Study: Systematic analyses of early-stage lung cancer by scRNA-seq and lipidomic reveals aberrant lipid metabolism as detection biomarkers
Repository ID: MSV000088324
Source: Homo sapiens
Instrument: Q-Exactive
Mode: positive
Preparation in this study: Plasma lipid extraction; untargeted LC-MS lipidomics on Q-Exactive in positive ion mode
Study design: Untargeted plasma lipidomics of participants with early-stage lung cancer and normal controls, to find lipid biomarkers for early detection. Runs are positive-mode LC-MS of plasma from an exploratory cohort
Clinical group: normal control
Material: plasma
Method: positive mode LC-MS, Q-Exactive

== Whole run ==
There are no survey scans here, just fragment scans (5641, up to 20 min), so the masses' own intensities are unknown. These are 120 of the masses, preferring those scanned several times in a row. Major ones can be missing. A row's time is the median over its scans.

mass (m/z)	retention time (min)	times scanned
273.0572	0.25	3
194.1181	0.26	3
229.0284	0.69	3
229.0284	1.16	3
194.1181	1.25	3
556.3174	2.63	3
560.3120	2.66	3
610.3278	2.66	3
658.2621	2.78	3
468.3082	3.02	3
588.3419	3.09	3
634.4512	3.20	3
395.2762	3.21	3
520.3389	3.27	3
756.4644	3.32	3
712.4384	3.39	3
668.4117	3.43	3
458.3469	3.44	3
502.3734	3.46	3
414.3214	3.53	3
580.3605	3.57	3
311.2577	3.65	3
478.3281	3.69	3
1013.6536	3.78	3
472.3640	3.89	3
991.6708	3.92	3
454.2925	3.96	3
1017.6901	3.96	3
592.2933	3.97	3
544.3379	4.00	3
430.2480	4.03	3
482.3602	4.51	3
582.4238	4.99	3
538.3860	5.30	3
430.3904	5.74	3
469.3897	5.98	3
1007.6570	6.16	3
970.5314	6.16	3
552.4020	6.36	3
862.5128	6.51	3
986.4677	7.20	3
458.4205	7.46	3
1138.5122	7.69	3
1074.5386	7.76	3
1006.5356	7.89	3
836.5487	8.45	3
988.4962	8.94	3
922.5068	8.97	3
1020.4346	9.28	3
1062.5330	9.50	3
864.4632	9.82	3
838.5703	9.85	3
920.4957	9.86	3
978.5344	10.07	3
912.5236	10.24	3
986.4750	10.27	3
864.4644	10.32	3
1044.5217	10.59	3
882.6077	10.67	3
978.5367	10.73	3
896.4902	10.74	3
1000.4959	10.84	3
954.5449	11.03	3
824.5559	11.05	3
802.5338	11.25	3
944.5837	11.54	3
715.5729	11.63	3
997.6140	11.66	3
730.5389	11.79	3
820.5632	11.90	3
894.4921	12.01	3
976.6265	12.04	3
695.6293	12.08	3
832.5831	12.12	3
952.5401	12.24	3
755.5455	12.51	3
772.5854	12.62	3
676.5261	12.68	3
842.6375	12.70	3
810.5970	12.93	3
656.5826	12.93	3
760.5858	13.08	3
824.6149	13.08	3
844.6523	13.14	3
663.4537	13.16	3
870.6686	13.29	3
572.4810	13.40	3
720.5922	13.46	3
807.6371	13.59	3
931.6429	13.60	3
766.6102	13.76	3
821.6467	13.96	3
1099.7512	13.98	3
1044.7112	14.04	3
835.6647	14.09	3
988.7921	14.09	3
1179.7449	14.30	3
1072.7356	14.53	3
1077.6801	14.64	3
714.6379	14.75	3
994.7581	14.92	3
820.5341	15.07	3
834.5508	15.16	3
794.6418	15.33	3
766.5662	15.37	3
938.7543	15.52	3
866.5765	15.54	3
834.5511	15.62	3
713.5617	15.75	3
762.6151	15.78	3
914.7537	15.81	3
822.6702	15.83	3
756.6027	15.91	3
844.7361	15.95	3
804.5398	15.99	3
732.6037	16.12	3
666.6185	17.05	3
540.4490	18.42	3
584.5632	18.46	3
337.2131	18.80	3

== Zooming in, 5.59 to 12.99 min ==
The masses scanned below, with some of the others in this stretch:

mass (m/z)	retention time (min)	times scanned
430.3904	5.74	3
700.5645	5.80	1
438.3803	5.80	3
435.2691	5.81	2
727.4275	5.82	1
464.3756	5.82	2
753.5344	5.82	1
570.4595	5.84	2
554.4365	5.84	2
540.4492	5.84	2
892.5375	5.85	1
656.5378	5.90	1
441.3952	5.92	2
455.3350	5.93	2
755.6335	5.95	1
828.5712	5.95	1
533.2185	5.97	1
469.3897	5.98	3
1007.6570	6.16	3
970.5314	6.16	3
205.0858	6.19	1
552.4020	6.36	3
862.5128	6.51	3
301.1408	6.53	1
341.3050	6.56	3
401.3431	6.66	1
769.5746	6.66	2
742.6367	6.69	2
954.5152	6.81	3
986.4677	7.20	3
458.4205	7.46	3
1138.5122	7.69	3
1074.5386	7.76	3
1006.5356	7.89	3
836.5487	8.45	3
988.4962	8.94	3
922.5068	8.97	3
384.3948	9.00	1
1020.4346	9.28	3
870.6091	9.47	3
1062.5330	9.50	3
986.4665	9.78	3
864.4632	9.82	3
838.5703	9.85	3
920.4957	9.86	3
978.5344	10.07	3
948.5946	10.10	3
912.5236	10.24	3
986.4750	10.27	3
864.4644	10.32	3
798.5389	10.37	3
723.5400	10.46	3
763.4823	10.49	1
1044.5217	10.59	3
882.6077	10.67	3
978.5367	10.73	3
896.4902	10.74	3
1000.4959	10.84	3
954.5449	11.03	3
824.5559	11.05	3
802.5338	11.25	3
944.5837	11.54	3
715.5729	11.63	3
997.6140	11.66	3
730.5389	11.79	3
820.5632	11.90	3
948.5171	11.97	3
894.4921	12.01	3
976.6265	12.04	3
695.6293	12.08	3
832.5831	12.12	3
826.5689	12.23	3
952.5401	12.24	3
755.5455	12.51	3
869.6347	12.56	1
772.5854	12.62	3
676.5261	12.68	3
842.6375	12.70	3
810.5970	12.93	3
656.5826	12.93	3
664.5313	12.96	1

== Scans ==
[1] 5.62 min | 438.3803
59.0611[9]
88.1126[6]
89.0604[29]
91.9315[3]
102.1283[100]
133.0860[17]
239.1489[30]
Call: Ion formula probably C23H52NO6+. Likely class: Organooxygen compounds.
Annotated peaks: 239.1489 = C10H23O6+ (loss of C13H29N)

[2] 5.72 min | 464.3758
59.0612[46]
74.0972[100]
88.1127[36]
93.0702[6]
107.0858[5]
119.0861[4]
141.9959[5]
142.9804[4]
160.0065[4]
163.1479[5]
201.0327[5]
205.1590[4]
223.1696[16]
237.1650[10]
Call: Ion formula probably C28H50NO4+. This scan alone may not settle the call.
Annotated peaks: 237.1650 = C18H21+ | 223.1696 = C14H23O2+ | 205.1590 = C14H21O+ | 163.1479 = C12H19+ | 119.0861 = C9H11+ | 107.0858 = C8H11+ | 93.0702 = C7H9+ | 88.1127 = C5H14N+ | 74.0972 = C4H12N+

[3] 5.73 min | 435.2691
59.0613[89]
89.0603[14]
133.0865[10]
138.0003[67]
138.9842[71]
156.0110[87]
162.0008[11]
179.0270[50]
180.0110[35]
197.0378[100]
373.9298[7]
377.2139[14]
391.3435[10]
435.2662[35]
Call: Low-mass fragments fit 89.0603 C4H9O2+, 59.0613 C2H7N2+. Tentative formulas, best first: C24H39N2O3S+ 0.09.

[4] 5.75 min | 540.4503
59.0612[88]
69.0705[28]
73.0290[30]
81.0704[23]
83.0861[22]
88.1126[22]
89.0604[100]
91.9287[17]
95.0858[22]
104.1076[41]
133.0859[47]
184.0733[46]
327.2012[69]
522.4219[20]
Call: Low-mass fragments fit 104.1076 C5H14NO+, 95.0858 C7H11+, 89.0604 C4H9O2+, 88.1126 C5H14N+, 83.0861 C6H11+, 81.0704 C6H9+, 73.0290 C3H5O2+, 69.0705 C5H9+, 59.0612 C2H7N2+. Commonly read as 104.1076 (choline), 89.0604 (polyethylene glycol unit), though other structures fit.

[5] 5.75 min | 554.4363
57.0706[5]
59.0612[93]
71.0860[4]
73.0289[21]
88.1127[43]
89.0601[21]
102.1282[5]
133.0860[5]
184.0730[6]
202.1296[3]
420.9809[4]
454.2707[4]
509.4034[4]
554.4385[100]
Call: Low-mass fragments fit 89.0601 C4H9O2+, 88.1127 C5H14N+, 73.0289 C3H5O2+, 59.0612 C2H7N2+, 57.0706 C4H9+. Commonly read as 89.0601 (polyethylene glycol unit), though other structures fit.

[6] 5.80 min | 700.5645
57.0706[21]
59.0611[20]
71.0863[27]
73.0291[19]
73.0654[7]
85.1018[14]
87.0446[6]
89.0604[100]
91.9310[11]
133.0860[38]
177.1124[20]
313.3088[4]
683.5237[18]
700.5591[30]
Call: Low-mass fragments fit 89.0604 C4H9O2+, 87.0446 C4H7O2+, 85.1018 C6H13+, 73.0291 C3H5O2+, 71.0863 C5H11+, 59.0611 C2H7N2+, 57.0706 C4H9+. Commonly read as 89.0604 (polyethylene glycol unit), though other structures fit.

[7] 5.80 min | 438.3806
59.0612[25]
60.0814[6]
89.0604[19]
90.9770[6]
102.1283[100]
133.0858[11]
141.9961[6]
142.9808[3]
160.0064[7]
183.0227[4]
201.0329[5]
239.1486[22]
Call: Ion formula probably C23H52NO6+. Likely class: Organooxygen compounds.
Annotated peaks: 239.1486 = C10H23O6+ (loss of C13H29N)

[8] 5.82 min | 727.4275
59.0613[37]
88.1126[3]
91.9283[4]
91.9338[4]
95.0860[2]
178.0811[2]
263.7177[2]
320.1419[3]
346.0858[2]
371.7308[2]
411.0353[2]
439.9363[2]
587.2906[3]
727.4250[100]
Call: Ion formula probably C36H64NaO13+. This ion alone may not settle the call.

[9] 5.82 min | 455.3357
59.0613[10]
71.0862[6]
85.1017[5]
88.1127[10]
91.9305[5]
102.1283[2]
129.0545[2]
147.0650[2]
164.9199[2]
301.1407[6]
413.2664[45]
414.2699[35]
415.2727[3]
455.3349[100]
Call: Low-mass fragments fit 88.1127 C5H14N+, 85.1017 C6H13+, 71.0862 C5H11+, 59.0613 C2H7N2+.

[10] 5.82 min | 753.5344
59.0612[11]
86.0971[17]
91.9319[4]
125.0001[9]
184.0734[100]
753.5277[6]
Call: Low-mass fragments fit 86.0971 C5H12N+, 59.0612 C2H7N2+.

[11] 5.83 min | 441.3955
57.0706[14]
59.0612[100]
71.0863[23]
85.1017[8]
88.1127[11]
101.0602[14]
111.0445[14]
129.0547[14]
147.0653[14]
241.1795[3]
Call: Likely formula C27H52O4 ([M+H]+, ion C27H53O4+). Some main peaks are unassigned, so the spectrum may be mixed.

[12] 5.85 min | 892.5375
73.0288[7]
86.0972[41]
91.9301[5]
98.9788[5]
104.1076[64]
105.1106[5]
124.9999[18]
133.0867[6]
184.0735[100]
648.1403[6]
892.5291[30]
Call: Low-mass fragments fit 104.1076 C5H14NO+, 86.0972 C5H12N+, 73.0288 C3H5O2+. Commonly read as 104.1076 (choline), though other structures fit.

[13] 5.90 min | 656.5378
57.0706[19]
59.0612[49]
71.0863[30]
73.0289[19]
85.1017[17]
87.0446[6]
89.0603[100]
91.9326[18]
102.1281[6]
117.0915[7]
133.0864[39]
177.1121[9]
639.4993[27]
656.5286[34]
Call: Low-mass fragments fit 102.1281 C6H16N+, 89.0603 C4H9O2+, 87.0446 C4H7O2+, 85.1017 C6H13+, 73.0289 C3H5O2+, 71.0863 C5H11+, 59.0612 C2H7N2+, 57.0706 C4H9+. Commonly read as 89.0603 (polyethylene glycol unit), though other structures fit.

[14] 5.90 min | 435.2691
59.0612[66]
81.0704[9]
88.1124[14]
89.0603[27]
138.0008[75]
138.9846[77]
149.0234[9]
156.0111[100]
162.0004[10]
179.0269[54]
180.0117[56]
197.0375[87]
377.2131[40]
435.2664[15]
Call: Low-mass fragments fit 89.0603 C4H9O2+, 88.1124 C5H14N+, 81.0704 C6H9+, 59.0612 C2H7N2+. Commonly read as 89.0603 (polyethylene glycol unit), though other structures fit.

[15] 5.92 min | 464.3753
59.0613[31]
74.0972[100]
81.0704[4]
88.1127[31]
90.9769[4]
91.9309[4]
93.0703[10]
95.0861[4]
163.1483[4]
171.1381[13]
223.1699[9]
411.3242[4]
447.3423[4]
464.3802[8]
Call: Low-mass fragments fit 93.0703 C7H9+, 88.1127 C5H14N+, 74.0972 C4H12N+, 59.0613 C2H7N2+.

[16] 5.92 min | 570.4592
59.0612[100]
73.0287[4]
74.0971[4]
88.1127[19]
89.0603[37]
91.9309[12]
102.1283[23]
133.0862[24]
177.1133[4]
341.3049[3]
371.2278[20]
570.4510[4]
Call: Low-mass fragments fit 102.1283 C6H16N+, 89.0603 C4H9O2+, 88.1127 C5H14N+, 59.0612 C2H7N2+. Commonly read as 89.0603 (polyethylene glycol unit), though other structures fit.

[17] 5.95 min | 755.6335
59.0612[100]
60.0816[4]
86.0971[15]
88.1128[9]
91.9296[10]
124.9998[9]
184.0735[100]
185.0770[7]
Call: Low-mass fragments fit 88.1128 C5H14N+, 86.0971 C5H12N+, 59.0612 C2H7N2+.

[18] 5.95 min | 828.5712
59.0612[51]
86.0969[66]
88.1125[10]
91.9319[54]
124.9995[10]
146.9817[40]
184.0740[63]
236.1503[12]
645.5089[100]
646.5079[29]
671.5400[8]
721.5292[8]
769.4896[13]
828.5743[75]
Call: Tentatively the lipid PC 35:1;O2 (C43H84NO10P, [M+Na]+).
Annotated peaks: 828.5743 = precursor | 236.1503 = C10H22NO5+ | 146.9817 = C2H5NaO4P+ | 88.1125 = C5H14N+ | 86.0969 = C5H12N+

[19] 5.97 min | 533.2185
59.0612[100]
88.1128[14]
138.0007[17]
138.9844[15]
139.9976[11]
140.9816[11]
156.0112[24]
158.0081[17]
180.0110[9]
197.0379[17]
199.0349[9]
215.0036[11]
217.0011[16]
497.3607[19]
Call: Low-mass fragments fit 88.1128 C5H14N+, 59.0612 C2H7N2+.

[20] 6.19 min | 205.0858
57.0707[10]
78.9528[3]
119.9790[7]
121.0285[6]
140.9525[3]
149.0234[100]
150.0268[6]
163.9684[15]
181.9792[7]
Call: Tentatively Monobutyl phthalate, CCCCOC(=O)c1ccccc1C(=O)O or a related isomer (C12H14O4, [M+H-H2O]+). Likely class: Benzene and substituted derivatives.
Annotated peaks: 149.0234 = C8H5O3+ (loss of C4H8) | 121.0285 = C7H5O2+ (loss of C5H8O) | 57.0707 = C4H9+ (loss of C8H4O3)
Chance of each structure for C12H14O4 [M+H-H2O]+: 21% Monobutyl phthalate, CCCCOC(=O)c1ccccc1C(=O)O | 79% something else

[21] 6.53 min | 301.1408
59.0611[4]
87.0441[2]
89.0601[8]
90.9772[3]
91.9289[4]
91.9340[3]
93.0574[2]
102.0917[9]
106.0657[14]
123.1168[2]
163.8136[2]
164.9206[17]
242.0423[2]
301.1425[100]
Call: Low-mass fragments fit 106.0657 C7H8N+, 89.0601 C4H9O2+, 87.0441 C4H7O2+, 59.0611 C2H7N2+. Commonly read as 89.0601 (polyethylene glycol unit), though other structures fit.

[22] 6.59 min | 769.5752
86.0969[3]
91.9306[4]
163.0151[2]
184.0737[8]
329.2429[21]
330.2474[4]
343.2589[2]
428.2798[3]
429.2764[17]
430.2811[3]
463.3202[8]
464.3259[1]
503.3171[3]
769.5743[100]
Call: Low-mass fragments fit 86.0969 C5H12N+.

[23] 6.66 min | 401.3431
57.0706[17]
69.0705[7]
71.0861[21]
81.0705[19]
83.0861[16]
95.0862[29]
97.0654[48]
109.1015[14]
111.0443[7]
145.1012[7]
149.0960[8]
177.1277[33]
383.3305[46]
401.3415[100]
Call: The ion is C27H45O2+. Likely class: Steroids and steroid derivatives. This scan alone may not settle the call.
Annotated peaks: 401.3415 = precursor | 383.3305 = C27H43O+ (loss of H2O) | 177.1277 = C12H17O+ | 149.0960 = C10H13O+ | 145.1012 = C11H13+ | 111.0443 = C6H7O2+ | 109.1015 = C8H13+ | 97.0654 = C6H9O+ | 95.0862 = C7H11+ | 83.0861 = C6H11+ | 81.0705 = C6H9+ | 71.0861 = C5H11+ | 69.0705 = C5H9+ | 57.0706 = C4H9+

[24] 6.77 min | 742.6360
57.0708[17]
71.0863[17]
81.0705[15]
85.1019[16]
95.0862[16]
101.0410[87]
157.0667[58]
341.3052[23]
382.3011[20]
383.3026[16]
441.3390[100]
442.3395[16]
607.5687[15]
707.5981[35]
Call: DG 18:0_26:6, C47H80O5, [M+NH4]+; diacylglycerol by its class-specific fragments. Chain lengths come from the fragments; sn-positions and double-bond positions are open.
Annotated peaks: 707.5981 = C47H79O4+ (loss of H2O + NH3) | 607.5687 = C39H75O4+ (loss of C8H9NO) | 441.3390 = C29H45O3+ | 341.3052 = C21H41O3+ | 157.0667 = C11H9O+ | 95.0862 = C7H11+ | 85.1019 = C6H13+ | 81.0705 = C6H9+ | 71.0863 = C5H11+ | 57.0708 = C4H9+

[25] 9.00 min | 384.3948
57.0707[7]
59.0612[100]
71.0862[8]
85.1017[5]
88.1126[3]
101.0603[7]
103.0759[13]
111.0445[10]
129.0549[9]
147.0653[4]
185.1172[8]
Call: Low-mass fragments fit 71.0862 C5H11+, 59.0612 C2H7N2+, 57.0707 C4H9+. Tentative formulas, best first: C23H50N3O+ 0.20.

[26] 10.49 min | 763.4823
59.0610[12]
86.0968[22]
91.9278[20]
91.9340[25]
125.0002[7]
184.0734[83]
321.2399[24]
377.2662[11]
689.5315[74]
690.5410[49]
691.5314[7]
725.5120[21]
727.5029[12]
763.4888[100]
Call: Low-mass fragments fit 86.0968 C5H12N+, 59.0610 C2H7N2+.

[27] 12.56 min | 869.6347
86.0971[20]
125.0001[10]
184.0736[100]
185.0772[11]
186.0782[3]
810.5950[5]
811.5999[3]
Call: Tentatively the lipid PC 40:5;O (C48H86NO9P, [M+NH4]+).
Annotated peaks: 125.0001 = C2H6O4P+ | 86.0971 = C5H12N+

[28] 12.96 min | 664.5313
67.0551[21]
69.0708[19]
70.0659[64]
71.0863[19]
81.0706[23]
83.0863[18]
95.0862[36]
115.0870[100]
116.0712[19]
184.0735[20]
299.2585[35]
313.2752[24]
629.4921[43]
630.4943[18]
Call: Low-mass fragments fit 116.0712 C5H10NO2+, 115.0870 C5H11N2O+, 95.0862 C7H11+, 83.0863 C6H11+, 81.0706 C6H9+, 71.0863 C5H11+, 70.0659 C4H8N+, 69.0708 C5H9+, 67.0551 C5H7+. Commonly read as 70.0659 (proline immonium), though other structures fit.

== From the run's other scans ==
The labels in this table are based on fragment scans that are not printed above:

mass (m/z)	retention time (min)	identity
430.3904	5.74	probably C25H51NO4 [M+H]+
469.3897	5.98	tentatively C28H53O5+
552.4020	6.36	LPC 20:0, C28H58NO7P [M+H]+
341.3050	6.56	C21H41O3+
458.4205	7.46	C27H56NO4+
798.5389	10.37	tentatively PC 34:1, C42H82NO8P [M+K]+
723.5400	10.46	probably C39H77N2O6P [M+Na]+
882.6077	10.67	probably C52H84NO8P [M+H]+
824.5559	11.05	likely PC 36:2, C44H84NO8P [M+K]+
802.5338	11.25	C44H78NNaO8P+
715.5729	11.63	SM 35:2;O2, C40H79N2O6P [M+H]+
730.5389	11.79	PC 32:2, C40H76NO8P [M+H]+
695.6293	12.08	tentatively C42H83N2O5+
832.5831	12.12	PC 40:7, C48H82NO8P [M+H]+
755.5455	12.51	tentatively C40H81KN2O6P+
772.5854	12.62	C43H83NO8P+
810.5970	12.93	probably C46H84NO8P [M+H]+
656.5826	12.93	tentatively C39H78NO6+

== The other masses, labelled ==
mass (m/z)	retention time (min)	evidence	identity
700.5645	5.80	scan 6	not assigned
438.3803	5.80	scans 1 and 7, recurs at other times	tentatively C23H52NO6+ (perhaps background, or a peak's tail)
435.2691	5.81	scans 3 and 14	not assigned
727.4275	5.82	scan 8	tentatively C36H64NaO13+
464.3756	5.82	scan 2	tentatively C28H50NO4+
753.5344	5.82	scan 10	not assigned
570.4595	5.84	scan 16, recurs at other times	not assigned (perhaps background, or a peak's tail)
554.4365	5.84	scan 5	not assigned
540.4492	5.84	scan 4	not assigned
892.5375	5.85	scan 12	not assigned
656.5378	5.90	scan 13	not assigned
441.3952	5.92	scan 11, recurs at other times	probably C27H52O4 [M+H]+ (the spectrum may be mixed) (perhaps background, or a peak's tail)
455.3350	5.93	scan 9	not assigned
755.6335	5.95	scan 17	not assigned
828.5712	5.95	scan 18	tentatively PC 35:1;O2, C43H84NO10P [M+Na]+
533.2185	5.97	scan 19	not assigned
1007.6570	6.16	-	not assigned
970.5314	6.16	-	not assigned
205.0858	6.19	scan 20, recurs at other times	tentatively Monobutyl phthalate or an isomer, C12H14O4 [M+H-H2O]+, usually a lab contaminant (perhaps background, or a peak's tail)
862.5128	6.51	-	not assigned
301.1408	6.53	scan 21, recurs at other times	not assigned (perhaps background, or a peak's tail)
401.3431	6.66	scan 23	probably C27H45O2+
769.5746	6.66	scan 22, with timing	probably [M+2Na-H]+ of the molecule that gives 742.6367 (DG 18:0_26:6)
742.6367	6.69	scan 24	DG 18:0_26:6, C47H80O5 [M+NH4]+
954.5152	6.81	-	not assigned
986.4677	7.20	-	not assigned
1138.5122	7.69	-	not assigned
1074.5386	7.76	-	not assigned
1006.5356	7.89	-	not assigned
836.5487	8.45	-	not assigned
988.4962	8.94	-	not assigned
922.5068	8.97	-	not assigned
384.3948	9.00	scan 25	not assigned
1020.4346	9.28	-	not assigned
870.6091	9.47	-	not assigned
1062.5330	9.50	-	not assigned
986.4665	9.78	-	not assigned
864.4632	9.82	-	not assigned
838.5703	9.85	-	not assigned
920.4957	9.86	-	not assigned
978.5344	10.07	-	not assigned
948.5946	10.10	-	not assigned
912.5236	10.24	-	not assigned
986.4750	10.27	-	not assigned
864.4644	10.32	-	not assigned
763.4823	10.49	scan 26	not assigned
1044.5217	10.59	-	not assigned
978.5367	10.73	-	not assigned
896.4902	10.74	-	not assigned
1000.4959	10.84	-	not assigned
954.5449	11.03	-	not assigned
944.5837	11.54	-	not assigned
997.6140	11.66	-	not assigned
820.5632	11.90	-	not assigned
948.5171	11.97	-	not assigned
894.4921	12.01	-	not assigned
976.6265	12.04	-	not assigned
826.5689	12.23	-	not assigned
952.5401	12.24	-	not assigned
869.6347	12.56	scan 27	tentatively PC 40:5;O, C48H86NO9P [M+NH4]+
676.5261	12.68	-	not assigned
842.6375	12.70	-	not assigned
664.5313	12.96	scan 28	not assigned

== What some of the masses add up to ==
- At 6.69 min, 2 masses probably come from one molecule, DG 18:0_26:6 (C47H80O5): 742.6367 [M+NH4]+ and 769.5746 [M+2Na-H]+.